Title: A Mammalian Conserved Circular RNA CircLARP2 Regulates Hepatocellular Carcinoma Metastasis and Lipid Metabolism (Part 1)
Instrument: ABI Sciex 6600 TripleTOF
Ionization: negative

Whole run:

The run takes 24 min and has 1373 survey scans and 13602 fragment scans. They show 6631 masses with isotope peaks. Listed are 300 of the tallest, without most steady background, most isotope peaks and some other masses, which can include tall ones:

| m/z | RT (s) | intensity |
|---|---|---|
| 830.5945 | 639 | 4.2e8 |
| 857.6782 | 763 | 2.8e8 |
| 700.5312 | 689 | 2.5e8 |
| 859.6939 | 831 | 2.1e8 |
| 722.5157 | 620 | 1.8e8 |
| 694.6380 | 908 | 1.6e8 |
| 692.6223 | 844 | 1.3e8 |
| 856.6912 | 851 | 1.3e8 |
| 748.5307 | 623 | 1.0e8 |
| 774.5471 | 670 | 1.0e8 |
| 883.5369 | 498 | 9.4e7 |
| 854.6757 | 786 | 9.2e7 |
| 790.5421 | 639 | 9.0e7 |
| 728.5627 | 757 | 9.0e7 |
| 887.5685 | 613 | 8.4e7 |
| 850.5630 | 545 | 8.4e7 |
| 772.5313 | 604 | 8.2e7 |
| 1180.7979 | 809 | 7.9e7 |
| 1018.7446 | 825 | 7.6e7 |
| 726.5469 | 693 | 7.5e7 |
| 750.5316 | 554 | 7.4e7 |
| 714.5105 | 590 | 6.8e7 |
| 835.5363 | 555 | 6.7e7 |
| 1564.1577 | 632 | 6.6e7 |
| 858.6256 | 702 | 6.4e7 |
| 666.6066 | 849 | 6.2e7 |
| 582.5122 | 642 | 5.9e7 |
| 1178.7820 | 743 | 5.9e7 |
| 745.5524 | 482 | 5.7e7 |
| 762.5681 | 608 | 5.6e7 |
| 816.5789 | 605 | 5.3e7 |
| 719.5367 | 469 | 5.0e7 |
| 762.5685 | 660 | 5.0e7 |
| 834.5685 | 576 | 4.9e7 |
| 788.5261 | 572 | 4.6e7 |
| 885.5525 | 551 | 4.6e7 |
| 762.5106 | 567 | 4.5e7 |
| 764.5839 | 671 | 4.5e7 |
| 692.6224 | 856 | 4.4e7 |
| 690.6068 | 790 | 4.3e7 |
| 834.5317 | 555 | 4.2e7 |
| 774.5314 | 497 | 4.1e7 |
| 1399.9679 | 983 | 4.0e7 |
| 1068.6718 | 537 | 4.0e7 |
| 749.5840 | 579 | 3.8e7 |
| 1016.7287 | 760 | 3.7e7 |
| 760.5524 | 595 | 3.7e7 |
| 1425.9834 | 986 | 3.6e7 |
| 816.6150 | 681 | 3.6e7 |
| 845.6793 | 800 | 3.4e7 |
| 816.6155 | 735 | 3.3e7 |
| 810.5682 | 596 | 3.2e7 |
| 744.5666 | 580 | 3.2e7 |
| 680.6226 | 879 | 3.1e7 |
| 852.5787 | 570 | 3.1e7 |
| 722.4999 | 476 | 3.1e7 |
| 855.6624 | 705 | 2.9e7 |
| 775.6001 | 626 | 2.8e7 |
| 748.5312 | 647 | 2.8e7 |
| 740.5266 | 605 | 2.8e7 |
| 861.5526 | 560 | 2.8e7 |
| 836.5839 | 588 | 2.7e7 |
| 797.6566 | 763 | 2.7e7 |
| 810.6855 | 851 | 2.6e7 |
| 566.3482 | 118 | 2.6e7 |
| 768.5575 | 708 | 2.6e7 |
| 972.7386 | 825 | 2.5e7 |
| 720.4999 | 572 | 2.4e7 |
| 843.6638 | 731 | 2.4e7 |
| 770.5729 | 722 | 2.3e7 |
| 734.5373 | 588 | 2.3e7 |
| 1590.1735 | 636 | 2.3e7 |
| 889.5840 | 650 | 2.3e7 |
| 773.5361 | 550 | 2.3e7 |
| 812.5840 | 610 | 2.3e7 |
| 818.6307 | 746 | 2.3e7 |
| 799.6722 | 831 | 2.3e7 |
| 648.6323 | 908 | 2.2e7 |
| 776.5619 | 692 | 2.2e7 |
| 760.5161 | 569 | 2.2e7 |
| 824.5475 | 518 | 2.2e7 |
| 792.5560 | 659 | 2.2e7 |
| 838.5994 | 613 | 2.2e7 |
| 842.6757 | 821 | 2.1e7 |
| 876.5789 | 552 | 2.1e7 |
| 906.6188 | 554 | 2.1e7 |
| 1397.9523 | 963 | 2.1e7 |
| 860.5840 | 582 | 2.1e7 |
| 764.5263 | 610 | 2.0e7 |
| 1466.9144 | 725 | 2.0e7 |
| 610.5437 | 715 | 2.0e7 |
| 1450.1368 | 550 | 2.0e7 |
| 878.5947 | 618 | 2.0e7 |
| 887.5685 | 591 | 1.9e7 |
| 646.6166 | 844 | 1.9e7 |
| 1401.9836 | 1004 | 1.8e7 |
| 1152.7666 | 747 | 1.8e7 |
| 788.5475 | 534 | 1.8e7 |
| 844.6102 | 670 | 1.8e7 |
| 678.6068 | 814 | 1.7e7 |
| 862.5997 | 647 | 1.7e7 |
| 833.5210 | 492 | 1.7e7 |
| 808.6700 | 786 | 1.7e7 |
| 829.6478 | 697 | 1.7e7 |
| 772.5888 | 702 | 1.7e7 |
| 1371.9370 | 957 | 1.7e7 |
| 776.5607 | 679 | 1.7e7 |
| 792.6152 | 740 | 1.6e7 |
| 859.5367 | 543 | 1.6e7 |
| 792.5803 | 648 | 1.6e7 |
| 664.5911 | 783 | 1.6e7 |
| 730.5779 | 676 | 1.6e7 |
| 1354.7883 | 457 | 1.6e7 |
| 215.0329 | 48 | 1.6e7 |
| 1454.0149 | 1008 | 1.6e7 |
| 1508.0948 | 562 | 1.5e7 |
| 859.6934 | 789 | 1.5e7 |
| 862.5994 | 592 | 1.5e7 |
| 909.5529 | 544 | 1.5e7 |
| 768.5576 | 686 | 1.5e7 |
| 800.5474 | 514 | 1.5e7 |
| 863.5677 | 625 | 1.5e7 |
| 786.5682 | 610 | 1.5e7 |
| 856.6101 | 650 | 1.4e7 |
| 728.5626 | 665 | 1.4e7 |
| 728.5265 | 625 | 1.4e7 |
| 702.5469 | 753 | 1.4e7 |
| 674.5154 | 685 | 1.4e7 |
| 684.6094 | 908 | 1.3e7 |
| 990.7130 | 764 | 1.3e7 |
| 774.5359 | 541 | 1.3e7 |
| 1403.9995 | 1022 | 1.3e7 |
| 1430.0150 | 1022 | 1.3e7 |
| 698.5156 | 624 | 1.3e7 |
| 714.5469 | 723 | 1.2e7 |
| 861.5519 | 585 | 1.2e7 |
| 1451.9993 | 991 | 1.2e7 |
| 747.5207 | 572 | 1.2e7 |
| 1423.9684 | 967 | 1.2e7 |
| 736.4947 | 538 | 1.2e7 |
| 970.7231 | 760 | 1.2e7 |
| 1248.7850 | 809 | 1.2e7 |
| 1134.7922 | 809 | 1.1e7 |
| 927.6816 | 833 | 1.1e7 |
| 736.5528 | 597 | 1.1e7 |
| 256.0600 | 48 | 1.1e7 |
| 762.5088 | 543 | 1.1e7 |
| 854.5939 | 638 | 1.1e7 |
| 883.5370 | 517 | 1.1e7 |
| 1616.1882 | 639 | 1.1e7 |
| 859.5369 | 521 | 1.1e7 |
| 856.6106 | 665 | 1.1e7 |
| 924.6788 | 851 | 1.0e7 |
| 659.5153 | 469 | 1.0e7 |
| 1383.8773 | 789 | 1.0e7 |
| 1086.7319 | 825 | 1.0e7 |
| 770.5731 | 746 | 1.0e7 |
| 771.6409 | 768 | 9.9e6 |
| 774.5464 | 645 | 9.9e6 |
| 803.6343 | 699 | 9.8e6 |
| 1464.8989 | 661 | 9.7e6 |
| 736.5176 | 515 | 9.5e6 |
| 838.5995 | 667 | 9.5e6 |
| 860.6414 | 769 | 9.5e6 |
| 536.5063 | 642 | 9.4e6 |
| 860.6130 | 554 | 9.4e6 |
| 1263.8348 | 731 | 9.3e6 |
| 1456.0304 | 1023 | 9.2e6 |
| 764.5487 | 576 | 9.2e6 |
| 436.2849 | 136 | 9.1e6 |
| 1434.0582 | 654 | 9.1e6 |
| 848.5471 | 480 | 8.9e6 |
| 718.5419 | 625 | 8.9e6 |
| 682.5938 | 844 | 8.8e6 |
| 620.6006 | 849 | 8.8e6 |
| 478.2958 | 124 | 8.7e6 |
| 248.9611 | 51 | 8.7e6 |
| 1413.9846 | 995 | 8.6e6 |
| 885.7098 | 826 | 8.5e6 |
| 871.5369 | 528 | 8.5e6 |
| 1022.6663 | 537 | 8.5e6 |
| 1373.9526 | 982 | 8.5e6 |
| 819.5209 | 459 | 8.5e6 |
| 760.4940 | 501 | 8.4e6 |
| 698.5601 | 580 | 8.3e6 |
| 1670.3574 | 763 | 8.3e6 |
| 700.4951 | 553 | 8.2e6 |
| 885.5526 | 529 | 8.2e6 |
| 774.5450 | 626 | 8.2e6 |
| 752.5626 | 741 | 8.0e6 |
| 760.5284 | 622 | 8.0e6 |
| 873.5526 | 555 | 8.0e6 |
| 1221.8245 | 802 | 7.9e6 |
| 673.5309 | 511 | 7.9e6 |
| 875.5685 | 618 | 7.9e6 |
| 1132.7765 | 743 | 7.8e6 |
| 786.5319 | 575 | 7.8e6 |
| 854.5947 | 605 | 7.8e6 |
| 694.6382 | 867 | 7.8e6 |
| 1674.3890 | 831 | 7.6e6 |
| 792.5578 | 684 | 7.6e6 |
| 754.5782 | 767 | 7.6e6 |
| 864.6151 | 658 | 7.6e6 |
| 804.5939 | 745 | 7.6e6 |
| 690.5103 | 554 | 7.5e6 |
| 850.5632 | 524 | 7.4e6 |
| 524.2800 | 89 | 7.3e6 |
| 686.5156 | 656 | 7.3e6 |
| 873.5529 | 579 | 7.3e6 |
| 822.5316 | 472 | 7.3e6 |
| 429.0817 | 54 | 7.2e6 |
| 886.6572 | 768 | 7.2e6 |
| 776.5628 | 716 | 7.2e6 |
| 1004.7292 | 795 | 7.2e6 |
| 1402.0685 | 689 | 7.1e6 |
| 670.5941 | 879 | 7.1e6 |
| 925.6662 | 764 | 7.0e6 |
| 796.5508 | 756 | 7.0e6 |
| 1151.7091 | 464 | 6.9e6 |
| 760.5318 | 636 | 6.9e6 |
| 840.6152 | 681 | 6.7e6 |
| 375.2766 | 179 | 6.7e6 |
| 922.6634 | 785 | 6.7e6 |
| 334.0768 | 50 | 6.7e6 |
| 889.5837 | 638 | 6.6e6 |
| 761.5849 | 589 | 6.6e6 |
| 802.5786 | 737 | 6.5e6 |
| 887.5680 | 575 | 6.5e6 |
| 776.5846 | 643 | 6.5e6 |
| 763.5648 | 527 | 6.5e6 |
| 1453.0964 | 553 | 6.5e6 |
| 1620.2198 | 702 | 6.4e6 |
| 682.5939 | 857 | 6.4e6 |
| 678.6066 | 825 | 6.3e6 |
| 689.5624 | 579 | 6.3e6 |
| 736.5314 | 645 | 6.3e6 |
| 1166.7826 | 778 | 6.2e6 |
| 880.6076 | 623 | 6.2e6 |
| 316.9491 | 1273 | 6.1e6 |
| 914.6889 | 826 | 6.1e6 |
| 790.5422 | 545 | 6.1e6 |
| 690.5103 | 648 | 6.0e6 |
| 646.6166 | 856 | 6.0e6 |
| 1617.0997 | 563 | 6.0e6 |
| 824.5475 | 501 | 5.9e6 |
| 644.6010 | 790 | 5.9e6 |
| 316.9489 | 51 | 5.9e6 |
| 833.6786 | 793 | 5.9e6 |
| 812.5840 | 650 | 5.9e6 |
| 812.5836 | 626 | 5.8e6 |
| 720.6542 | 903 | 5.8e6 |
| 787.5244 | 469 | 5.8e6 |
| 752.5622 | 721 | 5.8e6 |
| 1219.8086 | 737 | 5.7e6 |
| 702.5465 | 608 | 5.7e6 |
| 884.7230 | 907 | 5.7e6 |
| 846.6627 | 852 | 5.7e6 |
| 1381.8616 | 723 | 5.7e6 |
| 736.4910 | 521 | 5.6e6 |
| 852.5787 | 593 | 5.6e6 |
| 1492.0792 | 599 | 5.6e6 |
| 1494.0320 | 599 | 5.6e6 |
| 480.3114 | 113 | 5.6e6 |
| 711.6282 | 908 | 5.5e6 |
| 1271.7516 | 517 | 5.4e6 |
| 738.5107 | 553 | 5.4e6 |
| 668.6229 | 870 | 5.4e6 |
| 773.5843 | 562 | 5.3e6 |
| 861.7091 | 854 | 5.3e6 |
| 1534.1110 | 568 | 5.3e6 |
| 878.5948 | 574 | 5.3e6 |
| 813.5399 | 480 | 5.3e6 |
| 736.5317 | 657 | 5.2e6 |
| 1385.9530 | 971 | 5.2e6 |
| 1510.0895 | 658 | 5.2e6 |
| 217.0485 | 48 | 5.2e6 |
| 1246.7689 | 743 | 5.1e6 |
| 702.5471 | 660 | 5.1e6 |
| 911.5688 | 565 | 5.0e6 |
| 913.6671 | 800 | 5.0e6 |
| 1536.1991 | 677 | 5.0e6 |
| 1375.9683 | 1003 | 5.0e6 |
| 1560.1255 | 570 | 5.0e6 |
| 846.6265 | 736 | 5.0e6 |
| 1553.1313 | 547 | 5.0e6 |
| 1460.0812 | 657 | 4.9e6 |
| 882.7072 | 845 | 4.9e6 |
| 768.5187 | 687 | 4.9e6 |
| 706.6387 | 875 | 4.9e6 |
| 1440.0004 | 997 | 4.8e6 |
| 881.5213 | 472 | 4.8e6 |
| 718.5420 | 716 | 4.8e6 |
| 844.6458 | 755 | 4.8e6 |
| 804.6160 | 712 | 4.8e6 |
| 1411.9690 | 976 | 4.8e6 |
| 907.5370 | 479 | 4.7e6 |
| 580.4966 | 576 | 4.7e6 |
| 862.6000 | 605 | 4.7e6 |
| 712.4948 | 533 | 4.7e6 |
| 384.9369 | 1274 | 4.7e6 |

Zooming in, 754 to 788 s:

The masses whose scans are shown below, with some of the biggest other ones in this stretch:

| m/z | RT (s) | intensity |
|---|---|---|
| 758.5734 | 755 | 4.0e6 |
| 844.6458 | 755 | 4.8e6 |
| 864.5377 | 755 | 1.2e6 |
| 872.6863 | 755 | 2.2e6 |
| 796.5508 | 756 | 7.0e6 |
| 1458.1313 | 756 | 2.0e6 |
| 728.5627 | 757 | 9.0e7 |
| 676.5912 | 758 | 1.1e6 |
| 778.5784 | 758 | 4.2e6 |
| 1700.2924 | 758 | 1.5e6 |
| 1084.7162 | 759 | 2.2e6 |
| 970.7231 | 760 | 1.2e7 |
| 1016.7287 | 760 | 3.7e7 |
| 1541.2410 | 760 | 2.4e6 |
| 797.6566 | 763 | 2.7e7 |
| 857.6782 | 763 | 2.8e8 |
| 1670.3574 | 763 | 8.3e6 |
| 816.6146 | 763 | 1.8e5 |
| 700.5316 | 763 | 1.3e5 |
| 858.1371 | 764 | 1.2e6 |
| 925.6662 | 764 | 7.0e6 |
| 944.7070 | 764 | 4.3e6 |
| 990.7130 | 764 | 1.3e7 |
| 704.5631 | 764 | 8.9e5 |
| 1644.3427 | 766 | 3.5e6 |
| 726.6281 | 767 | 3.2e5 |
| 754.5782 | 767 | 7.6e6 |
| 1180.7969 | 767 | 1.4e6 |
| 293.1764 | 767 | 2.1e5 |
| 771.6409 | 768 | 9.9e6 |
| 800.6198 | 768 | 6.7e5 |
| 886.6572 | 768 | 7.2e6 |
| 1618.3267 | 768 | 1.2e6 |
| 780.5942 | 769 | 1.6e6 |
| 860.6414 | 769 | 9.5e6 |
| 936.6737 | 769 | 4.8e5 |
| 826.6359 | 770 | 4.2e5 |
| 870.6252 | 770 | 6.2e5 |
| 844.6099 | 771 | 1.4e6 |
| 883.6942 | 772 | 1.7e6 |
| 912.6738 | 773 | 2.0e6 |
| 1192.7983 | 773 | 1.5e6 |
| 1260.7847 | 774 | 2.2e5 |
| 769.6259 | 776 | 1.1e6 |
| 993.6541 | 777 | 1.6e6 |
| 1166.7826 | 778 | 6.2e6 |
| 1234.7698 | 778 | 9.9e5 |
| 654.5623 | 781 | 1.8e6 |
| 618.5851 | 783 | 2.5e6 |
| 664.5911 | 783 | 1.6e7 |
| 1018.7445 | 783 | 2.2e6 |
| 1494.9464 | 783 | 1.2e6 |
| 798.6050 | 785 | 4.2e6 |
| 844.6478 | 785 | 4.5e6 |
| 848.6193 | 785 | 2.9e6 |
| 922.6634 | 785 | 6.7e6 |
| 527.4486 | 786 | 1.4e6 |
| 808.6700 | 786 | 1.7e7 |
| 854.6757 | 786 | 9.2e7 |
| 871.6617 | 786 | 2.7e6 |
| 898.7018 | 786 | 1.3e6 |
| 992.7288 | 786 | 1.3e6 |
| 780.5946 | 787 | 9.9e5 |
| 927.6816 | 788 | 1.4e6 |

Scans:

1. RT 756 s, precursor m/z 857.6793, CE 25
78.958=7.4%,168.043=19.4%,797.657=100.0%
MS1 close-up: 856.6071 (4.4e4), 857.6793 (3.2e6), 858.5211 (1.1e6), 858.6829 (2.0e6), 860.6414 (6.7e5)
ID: Level 3: SM 42:2;O2 | C47H93N2O6P | [M+HCOO]-. Sum composition; the individual chains are not resolved.
Peak formulas, by exact mass:
168.043 C4H11NO4P-
797.657 C46H90N2O6P- (loss of C2H4O2)

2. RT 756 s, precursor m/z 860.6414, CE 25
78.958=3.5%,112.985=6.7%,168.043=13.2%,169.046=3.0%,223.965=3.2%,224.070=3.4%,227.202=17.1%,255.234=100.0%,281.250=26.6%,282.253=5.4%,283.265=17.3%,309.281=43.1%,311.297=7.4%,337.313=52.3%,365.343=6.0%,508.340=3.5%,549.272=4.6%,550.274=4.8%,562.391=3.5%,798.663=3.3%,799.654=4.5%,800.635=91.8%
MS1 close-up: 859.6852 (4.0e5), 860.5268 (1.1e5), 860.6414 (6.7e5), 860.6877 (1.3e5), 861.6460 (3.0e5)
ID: Composition C47H91NO10P-; not identified further. (p = 0.97).
Peak formulas, by exact mass:
168.043 C4H11NO4P-
227.202 C14H27O2-
255.234 C16H31O2-
281.250 C18H33O2-
283.265 C18H35O2-
309.281 C20H37O2-
311.297 C20H39O2-
337.313 C22H41O2-
365.343 C24H45O2-

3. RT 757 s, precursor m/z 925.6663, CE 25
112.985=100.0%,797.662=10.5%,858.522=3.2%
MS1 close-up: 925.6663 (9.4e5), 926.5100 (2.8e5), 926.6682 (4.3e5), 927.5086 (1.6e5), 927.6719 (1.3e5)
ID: Elutes with scan 1, and the two masses fit one molecule, C47H93N2O6P, as [M+HCOO]- there and [M+HCOO+HCOONa]- here. That would make the ion C49H95N2NaO10P-.

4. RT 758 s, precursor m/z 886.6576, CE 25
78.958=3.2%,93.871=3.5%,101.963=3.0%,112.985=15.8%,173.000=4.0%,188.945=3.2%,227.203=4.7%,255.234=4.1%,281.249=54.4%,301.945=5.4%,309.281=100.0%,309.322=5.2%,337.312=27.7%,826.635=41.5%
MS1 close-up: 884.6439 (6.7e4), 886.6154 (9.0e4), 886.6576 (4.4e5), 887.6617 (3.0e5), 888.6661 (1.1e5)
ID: Level 3: PC 20:1_20:1 | C48H92NO8P | [M+HCOO]-.
Peak formulas, by exact mass:
255.234 C16H31O2-
281.249 C18H33O2-
309.281 C20H37O2-
337.312 C22H41O2-
826.635 C47H89NO8P- (loss of C2H4O2)

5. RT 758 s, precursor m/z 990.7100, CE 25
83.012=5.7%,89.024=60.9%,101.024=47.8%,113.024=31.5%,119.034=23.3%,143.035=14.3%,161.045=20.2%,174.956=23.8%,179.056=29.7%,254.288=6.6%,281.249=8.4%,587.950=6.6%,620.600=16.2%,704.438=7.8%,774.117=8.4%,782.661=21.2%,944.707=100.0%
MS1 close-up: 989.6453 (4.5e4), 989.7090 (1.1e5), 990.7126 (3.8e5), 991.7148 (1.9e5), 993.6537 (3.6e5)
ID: Composition C53H100NO15-; not identified further. (p = 0.97).
Peak formulas, by exact mass:
101.024 C4H5O3-
143.035 C6H7O4-
161.045 C6H9O5-
179.056 C6H11O6-
281.249 C18H33O2-
620.600 C40H78NO3-
944.707 C52H98NO13- (loss of CH2O2)

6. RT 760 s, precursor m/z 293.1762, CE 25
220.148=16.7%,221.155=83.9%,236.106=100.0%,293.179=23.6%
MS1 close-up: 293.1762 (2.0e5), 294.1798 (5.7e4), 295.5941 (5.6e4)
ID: Likely formula C17H26O4 ([M-H]-, ion C17H25O4-). (p = 0.99).
Possible structures for C17H26O4 [M-H]- (probability):
CC(C)(C)C1=CC(O)(CCC(=O)O)C=C(C(C)(C)C)C1=O 0.18
CCOC(=O)C1=CC(O)(C(C)(C)C)C(=O)C(C(C)(C)C)=C1 0.04
(3,5-ditert-butyl-4-hydroxyphenyl) 3-hydroxypropanoate, CC(C)(C)c1cc(OC(=O)CCO)cc(C(C)(C)C)c1O 0.04
other 0.74
Peak formulas, by exact mass:
220.148 C14H20O2-•
221.155 C14H21O2- (loss of C3H4O2)
236.106 C13H16O4-•
293.179 C17H25O4- precursor

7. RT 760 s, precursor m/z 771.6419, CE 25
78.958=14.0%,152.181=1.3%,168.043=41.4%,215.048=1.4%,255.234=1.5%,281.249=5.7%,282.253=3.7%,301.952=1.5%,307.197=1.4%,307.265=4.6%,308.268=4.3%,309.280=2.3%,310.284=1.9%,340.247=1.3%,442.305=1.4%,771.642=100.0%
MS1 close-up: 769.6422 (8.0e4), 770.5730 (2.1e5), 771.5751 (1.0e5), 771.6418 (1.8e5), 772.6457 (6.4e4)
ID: Likely formula C44H89N2O6P ([M-H]-, ion C44H88N2O6P-). (p = 0.80).
Peak formulas, by exact mass:
168.043 C4H11NO4P-
281.249 C18H33O2-
307.265 C20H35O2-
309.280 C20H37O2-
771.642 C44H88N2O6P- precursor

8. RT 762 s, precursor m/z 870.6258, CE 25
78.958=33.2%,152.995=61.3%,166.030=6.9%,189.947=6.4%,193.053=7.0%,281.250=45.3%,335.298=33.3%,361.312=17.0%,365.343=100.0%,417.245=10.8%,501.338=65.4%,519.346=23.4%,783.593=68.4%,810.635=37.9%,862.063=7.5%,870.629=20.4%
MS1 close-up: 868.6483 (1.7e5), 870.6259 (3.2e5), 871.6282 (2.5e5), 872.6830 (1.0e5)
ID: Fragments are those of a phosphatidylserine. Mass fits PS 18:1_24:1, C48H90NO10P, as [M-H]-.
Peak formulas, by exact mass:
152.995 C3H6O5P-
281.250 C18H33O2-
361.312 C24H41O2-
365.343 C24H45O2-
417.245 C28H33O3-
519.346 C27H52O7P-
783.593 C45H84O8P- (loss of C3H5NO2)
870.629 C48H89NO10P- precursor

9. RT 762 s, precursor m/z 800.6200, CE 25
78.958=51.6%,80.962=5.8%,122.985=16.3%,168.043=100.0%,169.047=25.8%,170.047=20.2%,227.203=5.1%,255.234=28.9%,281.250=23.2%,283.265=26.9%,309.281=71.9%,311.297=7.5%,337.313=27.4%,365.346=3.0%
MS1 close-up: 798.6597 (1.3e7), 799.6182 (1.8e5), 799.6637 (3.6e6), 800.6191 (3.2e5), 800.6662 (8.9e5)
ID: [M-H]- of PE 40:1, C45H88NO8P. (p = 0.94).
Peak formulas, by exact mass:
168.043 C4H11NO4P-
227.203 C14H27O2-
255.234 C16H31O2-
281.250 C18H33O2-
283.265 C18H35O2-
309.281 C20H37O2-
311.297 C20H39O2-
337.313 C22H41O2-

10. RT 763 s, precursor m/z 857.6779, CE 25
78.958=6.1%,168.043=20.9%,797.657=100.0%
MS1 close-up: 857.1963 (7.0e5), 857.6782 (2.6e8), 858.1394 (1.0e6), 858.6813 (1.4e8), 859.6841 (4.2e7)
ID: [M+HCOO]- of SM 42:2;O2, C47H93N2O6P. (p = 1.00).
Peak formulas, by exact mass:
168.043 C4H11NO4P-
797.657 C46H90N2O6P- (loss of C2H4O2)

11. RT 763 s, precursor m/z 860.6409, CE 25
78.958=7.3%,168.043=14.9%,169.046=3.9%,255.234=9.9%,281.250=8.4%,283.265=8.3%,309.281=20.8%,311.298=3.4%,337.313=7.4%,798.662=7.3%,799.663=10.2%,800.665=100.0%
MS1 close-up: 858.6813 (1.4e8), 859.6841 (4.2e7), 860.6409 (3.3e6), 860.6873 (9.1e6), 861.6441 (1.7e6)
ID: Ion formula probably C47H91NO10P-. The spectrum may be mixed.

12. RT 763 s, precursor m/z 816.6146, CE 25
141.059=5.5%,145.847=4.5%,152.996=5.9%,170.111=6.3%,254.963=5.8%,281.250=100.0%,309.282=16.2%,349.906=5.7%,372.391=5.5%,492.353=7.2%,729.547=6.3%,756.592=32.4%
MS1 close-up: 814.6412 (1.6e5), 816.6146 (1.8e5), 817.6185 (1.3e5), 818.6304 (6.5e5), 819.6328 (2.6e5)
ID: Likely formula C44H86NO7P ([M+HCOO]-, ion C45H87NO9P-). (p = 0.96).
Peak formulas, by exact mass:
152.996 C3H6O5P-
281.250 C18H33O2-
309.282 C20H37O2-
729.547 C41H78O8P- (loss of C4H9NO)
756.592 C43H83NO7P- (loss of C2H4O2)

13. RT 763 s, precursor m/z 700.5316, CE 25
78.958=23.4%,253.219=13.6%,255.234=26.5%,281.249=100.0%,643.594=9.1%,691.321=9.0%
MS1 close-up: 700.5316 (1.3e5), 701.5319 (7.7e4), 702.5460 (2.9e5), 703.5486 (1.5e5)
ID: Likely formula C39H76NO7P ([M-H]-, ion C39H75NO7P-). (p = 0.97).
Peak formulas, by exact mass:
78.958 O3P-
253.219 C16H29O2-
255.234 C16H31O2-
281.249 C18H33O2-

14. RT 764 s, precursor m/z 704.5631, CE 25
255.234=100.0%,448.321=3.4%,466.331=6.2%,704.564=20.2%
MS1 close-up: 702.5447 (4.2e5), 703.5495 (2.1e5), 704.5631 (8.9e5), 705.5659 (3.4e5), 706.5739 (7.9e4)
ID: Composition C39H79NO7P-; not identified further. (p = 0.98). Class: Glycerophospholipids.
Peak formulas, by exact mass:
255.234 C16H31O2-
466.331 C23H49NO6P-
704.564 C39H79NO7P- precursor

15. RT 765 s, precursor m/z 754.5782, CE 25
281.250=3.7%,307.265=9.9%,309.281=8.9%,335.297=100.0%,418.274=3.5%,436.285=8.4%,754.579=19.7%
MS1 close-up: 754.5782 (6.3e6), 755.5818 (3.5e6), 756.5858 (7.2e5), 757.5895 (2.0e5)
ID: Composition C43H81NO7P-; not identified further. (p = 0.98).
Peak formulas, by exact mass:
307.265 C20H35O2-
309.281 C20H37O2-
335.297 C22H39O2-
436.285 C21H43NO6P-
754.579 C43H81NO7P- precursor

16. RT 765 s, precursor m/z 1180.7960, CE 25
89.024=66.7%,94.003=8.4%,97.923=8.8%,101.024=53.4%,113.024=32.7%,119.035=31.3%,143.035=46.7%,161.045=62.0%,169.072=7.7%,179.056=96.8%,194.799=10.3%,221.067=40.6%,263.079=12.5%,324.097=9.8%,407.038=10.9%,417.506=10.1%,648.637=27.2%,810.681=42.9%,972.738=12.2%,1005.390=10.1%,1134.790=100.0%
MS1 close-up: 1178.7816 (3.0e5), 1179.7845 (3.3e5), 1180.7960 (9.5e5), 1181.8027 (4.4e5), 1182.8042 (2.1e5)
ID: Composition C61H114NO20-; not identified further. (p = 0.98).
Peak formulas, by exact mass:
113.024 C5H5O3-
119.035 C4H7O4-
143.035 C6H7O4-
161.045 C6H9O5-
169.072 C5H13O6-
179.056 C6H11O6-
221.067 C8H13O7-
972.738 C54H102NO13-
1134.790 C60H112NO18- (loss of CH2O2)

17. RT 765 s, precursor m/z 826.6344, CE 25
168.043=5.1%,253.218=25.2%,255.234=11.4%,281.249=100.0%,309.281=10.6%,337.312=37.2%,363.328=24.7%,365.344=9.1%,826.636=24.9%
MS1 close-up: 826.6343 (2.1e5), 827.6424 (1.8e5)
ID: Appears at about the same time as scan 4, whose fragments include this mass, so it may be a piece broken off in the ion source. Going by this scan only: Composition C47H89NO8P-; not identified further. (p = 1.00). Class: Glycerophospholipids.
Peak formulas, by exact mass:
168.043 C4H11NO4P-
253.218 C16H29O2-
255.234 C16H31O2-
281.249 C18H33O2-
309.281 C20H37O2-
337.312 C22H41O2-
363.328 C24H43O2-
365.344 C24H45O2-
826.636 C47H89NO8P- precursor

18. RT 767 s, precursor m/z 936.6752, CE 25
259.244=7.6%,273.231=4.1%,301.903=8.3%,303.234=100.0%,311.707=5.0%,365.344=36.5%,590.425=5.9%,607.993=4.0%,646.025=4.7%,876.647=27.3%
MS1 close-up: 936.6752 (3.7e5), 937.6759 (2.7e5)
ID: Lipid: PC 20:4_24:1 (C52H94NO8P, [M+HCOO]-). Chain lengths come from the fragments; sn-positions and double-bond positions are open.
Peak formulas, by exact mass:
259.244 C19H31-
303.234 C20H31O2-
365.344 C24H45O2-

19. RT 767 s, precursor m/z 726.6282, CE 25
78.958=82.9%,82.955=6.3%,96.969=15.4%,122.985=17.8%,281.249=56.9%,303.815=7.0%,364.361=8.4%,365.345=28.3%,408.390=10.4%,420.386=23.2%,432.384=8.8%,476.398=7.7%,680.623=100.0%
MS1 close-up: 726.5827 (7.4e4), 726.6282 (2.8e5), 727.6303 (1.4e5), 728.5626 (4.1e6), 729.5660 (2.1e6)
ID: Composition C43H84NO7-; not identified further. (p = 0.97).
Peak formulas, by exact mass:
281.249 C18H33O2-
420.386 C27H50NO2-
476.398 C26H54NO6-
680.623 C42H82NO5- (loss of CH2O2)

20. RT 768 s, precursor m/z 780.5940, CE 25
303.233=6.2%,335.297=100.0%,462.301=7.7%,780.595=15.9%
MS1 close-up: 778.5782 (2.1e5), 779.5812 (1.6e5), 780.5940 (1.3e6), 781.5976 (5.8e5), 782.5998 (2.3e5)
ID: Likely formula C45H84NO7P ([M-H]-, ion C45H83NO7P-). (p = 1.00).
Peak formulas, by exact mass:
303.233 C20H31O2-
335.297 C22H39O2-
462.301 C23H45NO6P-
780.595 C45H83NO7P- precursor

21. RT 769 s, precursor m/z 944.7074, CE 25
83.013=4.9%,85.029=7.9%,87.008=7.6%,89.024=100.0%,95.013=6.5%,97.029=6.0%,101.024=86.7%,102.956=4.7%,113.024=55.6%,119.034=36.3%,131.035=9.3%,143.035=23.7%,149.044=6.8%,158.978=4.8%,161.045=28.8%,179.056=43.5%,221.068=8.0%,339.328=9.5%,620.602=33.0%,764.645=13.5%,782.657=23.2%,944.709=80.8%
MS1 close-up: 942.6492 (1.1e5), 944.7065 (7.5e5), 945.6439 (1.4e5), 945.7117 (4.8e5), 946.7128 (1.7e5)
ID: Appears at about the same time as scan 5, whose fragments include this mass, so it may be a piece formed before the scan. Going by this scan only: Composition C52H98NO13-; not identified further.

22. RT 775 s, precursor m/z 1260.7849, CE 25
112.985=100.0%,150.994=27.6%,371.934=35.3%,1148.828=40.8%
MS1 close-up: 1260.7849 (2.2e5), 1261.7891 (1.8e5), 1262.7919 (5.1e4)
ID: Ion formula probably C63H115NNaO22-. This ion alone may not settle the call. (p = 0.54).
Peak formulas, by exact mass:
112.985 C2H2NaO4-

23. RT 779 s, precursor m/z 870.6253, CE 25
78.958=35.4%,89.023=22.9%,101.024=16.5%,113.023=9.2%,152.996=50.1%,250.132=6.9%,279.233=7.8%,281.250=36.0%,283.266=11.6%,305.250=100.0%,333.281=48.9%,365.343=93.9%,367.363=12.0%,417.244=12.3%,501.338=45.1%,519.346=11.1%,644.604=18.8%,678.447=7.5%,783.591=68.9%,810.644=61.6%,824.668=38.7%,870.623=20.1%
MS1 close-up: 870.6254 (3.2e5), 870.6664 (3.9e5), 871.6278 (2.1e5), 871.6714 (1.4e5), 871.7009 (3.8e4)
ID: Likely formula C48H90NO10P ([M-H]-, ion C48H89NO10P-). (p = 0.98). Class: Glycerophospholipids.
Peak formulas, by exact mass:
152.996 C3H6O5P-
281.250 C18H33O2-
305.250 C20H33O2-
333.281 C22H37O2-
365.343 C24H45O2-
417.244 C28H33O3-
501.338 C27H50O6P-
519.346 C27H52O7P-
783.591 C45H84O8P- (loss of C3H5NO2)
870.623 C48H89NO10P- precursor

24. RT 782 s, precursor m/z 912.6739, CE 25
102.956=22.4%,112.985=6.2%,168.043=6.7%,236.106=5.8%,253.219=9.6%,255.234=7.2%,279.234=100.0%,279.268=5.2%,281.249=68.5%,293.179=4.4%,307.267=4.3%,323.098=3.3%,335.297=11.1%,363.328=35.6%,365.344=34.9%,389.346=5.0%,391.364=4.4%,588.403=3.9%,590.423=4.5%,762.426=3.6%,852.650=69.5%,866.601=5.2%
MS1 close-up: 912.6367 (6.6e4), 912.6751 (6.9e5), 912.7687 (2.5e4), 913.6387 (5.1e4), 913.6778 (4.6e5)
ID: Lipid: PC 42:3 (C50H94NO8P, [M+HCOO]-).
Peak formulas, by exact mass:
168.043 C4H11NO4P-
236.106 C9H19NO4P-
255.234 C16H31O2-
279.234 C18H31O2-
281.249 C18H33O2-
335.297 C22H39O2-
363.328 C24H43O2-
365.344 C24H45O2-
852.650 C49H91NO8P- (loss of C2H4O2)

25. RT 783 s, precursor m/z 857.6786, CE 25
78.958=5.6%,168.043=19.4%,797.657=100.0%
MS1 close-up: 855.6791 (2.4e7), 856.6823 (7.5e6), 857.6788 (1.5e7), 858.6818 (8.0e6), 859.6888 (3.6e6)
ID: SM 42:2;O2, C47H93N2O6P, [M+HCOO]-; sphingomyelin by its class-specific fragments.
Peak formulas, by exact mass:
168.043 C4H11NO4P-
797.657 C46H90N2O6P- (loss of C2H4O2)

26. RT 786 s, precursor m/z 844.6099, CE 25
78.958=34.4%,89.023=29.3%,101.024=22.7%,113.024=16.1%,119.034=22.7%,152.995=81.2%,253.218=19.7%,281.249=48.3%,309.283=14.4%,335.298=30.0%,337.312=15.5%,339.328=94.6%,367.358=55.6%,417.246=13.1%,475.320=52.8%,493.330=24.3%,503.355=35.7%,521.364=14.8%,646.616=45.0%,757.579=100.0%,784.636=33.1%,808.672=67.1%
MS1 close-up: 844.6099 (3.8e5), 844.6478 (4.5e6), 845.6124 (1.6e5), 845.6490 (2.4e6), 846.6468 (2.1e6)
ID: Composition C46H87NO10P-; not identified further. (p = 0.90). Class: Glycerophospholipids.
Peak formulas, by exact mass:
152.995 C3H6O5P-
253.218 C16H29O2-
281.249 C18H33O2-
337.312 C22H41O2-
339.328 C22H43O2-
367.358 C24H47O2-
475.320 C25H48O6P-
493.330 C25H50O7P-
521.364 C27H54O7P-
646.616 C42H80NO3-
757.579 C43H82O8P- (loss of C3H5NO2)

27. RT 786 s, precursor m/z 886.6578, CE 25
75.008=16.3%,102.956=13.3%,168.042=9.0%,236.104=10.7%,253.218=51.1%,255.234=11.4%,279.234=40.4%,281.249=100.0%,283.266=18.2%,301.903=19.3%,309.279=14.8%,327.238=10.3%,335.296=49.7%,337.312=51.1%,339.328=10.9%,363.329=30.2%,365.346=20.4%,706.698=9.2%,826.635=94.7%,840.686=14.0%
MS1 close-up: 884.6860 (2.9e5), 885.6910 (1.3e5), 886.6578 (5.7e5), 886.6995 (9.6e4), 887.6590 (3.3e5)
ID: PC 40:2, C48H92NO8P, [M+HCOO]-; phosphatidylcholine by its class-specific fragments.
Peak formulas, by exact mass:
253.218 C16H29O2-
255.234 C16H31O2-
279.234 C18H31O2-
281.249 C18H33O2-
283.266 C18H35O2-
335.296 C22H39O2-
337.312 C22H41O2-
339.328 C22H43O2-
826.635 C47H89NO8P- (loss of C2H4O2)

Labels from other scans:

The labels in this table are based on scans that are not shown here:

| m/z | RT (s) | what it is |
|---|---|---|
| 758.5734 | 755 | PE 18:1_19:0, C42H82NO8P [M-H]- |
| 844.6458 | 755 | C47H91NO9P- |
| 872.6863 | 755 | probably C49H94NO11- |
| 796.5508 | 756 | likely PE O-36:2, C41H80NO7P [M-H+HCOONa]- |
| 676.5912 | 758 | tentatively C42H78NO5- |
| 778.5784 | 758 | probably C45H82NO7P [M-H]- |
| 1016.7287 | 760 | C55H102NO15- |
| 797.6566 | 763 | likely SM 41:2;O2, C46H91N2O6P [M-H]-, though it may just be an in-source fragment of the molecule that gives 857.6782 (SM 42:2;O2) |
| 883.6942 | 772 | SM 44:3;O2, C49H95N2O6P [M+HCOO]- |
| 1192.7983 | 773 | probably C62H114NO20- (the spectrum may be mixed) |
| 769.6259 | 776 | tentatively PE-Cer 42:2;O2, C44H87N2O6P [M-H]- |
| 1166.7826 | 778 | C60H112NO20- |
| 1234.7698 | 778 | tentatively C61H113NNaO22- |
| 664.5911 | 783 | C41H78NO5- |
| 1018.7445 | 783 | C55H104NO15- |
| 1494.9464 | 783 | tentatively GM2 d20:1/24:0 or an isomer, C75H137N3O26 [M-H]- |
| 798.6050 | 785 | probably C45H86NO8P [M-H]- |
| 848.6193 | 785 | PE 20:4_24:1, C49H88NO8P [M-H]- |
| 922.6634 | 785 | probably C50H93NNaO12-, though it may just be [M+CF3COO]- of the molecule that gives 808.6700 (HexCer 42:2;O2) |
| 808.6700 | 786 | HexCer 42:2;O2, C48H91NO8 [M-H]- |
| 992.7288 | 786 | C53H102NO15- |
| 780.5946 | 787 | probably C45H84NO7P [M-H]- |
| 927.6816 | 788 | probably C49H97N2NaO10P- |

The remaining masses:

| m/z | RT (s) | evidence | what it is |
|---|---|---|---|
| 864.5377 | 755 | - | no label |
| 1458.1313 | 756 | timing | probably [2M-H]- of the molecule that gives 796.5508 (likely PE O-36:2) |
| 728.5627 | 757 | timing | probably [M-H]- of the molecule that gives 796.5508 (likely PE O-36:2) |
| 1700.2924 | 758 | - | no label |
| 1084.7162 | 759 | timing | probably [M+HCOO+HCOONa]- of the molecule that gives 1016.7287 (C54H101NO13) |
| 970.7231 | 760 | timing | probably [M-H]- of the molecule that gives 1016.7287 (C54H101NO13) |
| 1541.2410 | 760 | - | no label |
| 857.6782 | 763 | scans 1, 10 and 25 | SM 42:2;O2, C47H93N2O6P [M+HCOO]- |
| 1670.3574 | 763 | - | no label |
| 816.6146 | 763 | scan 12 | probably C44H86NO7P [M+HCOO]- |
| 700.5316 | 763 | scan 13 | probably C39H76NO7P [M-H]- |
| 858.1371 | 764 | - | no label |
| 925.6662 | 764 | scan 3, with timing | probably [M+HCOO+HCOONa]- of the molecule that gives 857.6782 (SM 42:2;O2) |
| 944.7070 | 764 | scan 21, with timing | C52H98NO13-, probably an in-source fragment of the molecule that gives 990.7130 (C53H100NO15-) |
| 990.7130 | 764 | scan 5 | C53H100NO15- |
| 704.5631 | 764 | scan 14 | C39H79NO7P- |
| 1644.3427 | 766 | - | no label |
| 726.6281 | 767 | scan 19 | C43H84NO7- |
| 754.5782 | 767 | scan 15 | C43H81NO7P- |
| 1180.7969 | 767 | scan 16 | C61H114NO20- |
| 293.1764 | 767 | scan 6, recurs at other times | probably C17H26O4 [M-H]- (perhaps background, or a peak's tail) |
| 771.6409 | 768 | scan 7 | probably C44H89N2O6P [M-H]- |
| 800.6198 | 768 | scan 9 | PE 40:1, C45H88NO8P [M-H]- |
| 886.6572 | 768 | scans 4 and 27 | PC 20:1_20:1, C48H92NO8P [M+HCOO]- |
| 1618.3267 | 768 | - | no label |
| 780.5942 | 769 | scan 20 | probably C45H84NO7P [M-H]- |
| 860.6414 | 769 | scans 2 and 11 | C47H91NO10P- |
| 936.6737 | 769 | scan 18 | PC 20:4_24:1, C52H94NO8P [M+HCOO]- |
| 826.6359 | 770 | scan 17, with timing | C47H89NO8P-, probably an in-source fragment of the molecule that gives 886.6572 (PC 20:1_20:1) |
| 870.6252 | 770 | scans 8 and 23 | PS 18:1_24:1, C48H90NO10P [M-H]- |
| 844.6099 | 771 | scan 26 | C46H87NO10P- |
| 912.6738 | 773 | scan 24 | PC 42:3, C50H94NO8P [M+HCOO]- |
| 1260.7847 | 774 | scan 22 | tentatively C63H115NNaO22- |
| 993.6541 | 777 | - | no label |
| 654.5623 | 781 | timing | probably [M+Cl]- of the molecule that gives 664.5911 (C40H77NO3) |
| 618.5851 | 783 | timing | probably [M-H]- of the molecule that gives 664.5911 (C40H77NO3) |
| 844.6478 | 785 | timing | probably [M+Cl]- of the molecule that gives 808.6700 (HexCer 42:2;O2) |
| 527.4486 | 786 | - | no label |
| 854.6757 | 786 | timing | probably [M+HCOO]- of the molecule that gives 808.6700 (HexCer 42:2;O2) |
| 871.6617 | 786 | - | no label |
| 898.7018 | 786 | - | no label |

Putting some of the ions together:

- At 756 s, 3 masses probably come from one molecule, likely PE O-36:2 (C41H80NO7P): 796.5508 [M-H+HCOONa]-, 728.5627 [M-H]- and 1458.1313 [2M-H]-.
- At 760 s, 3 masses probably come from one molecule, C54H101NO13: 1016.7287 [M+HCOO]-, 970.7231 [M-H]- and 1084.7162 [M+HCOO+HCOONa]-.
- At 763 s, 2 masses probably come from one molecule, SM 42:2;O2 (C47H93N2O6P): 857.6782 [M+HCOO]- and 925.6662 [M+HCOO+HCOONa]-.
- At 768 s, 2 masses probably come from one molecule, PC 20:1_20:1 (C48H92NO8P): 886.6572 [M+HCOO]- and 826.6359 fragment.
- At 783 s, 3 masses probably come from one molecule, C40H77NO3: 664.5911 [M+HCOO]-, 618.5851 [M-H]- and 654.5623 [M+Cl]-.
- At 786 s, 3 masses probably come from one molecule, HexCer 42:2;O2 (C48H91NO8): 808.6700 [M-H]-, 854.6757 [M+HCOO]- and 844.6478 [M+Cl]-.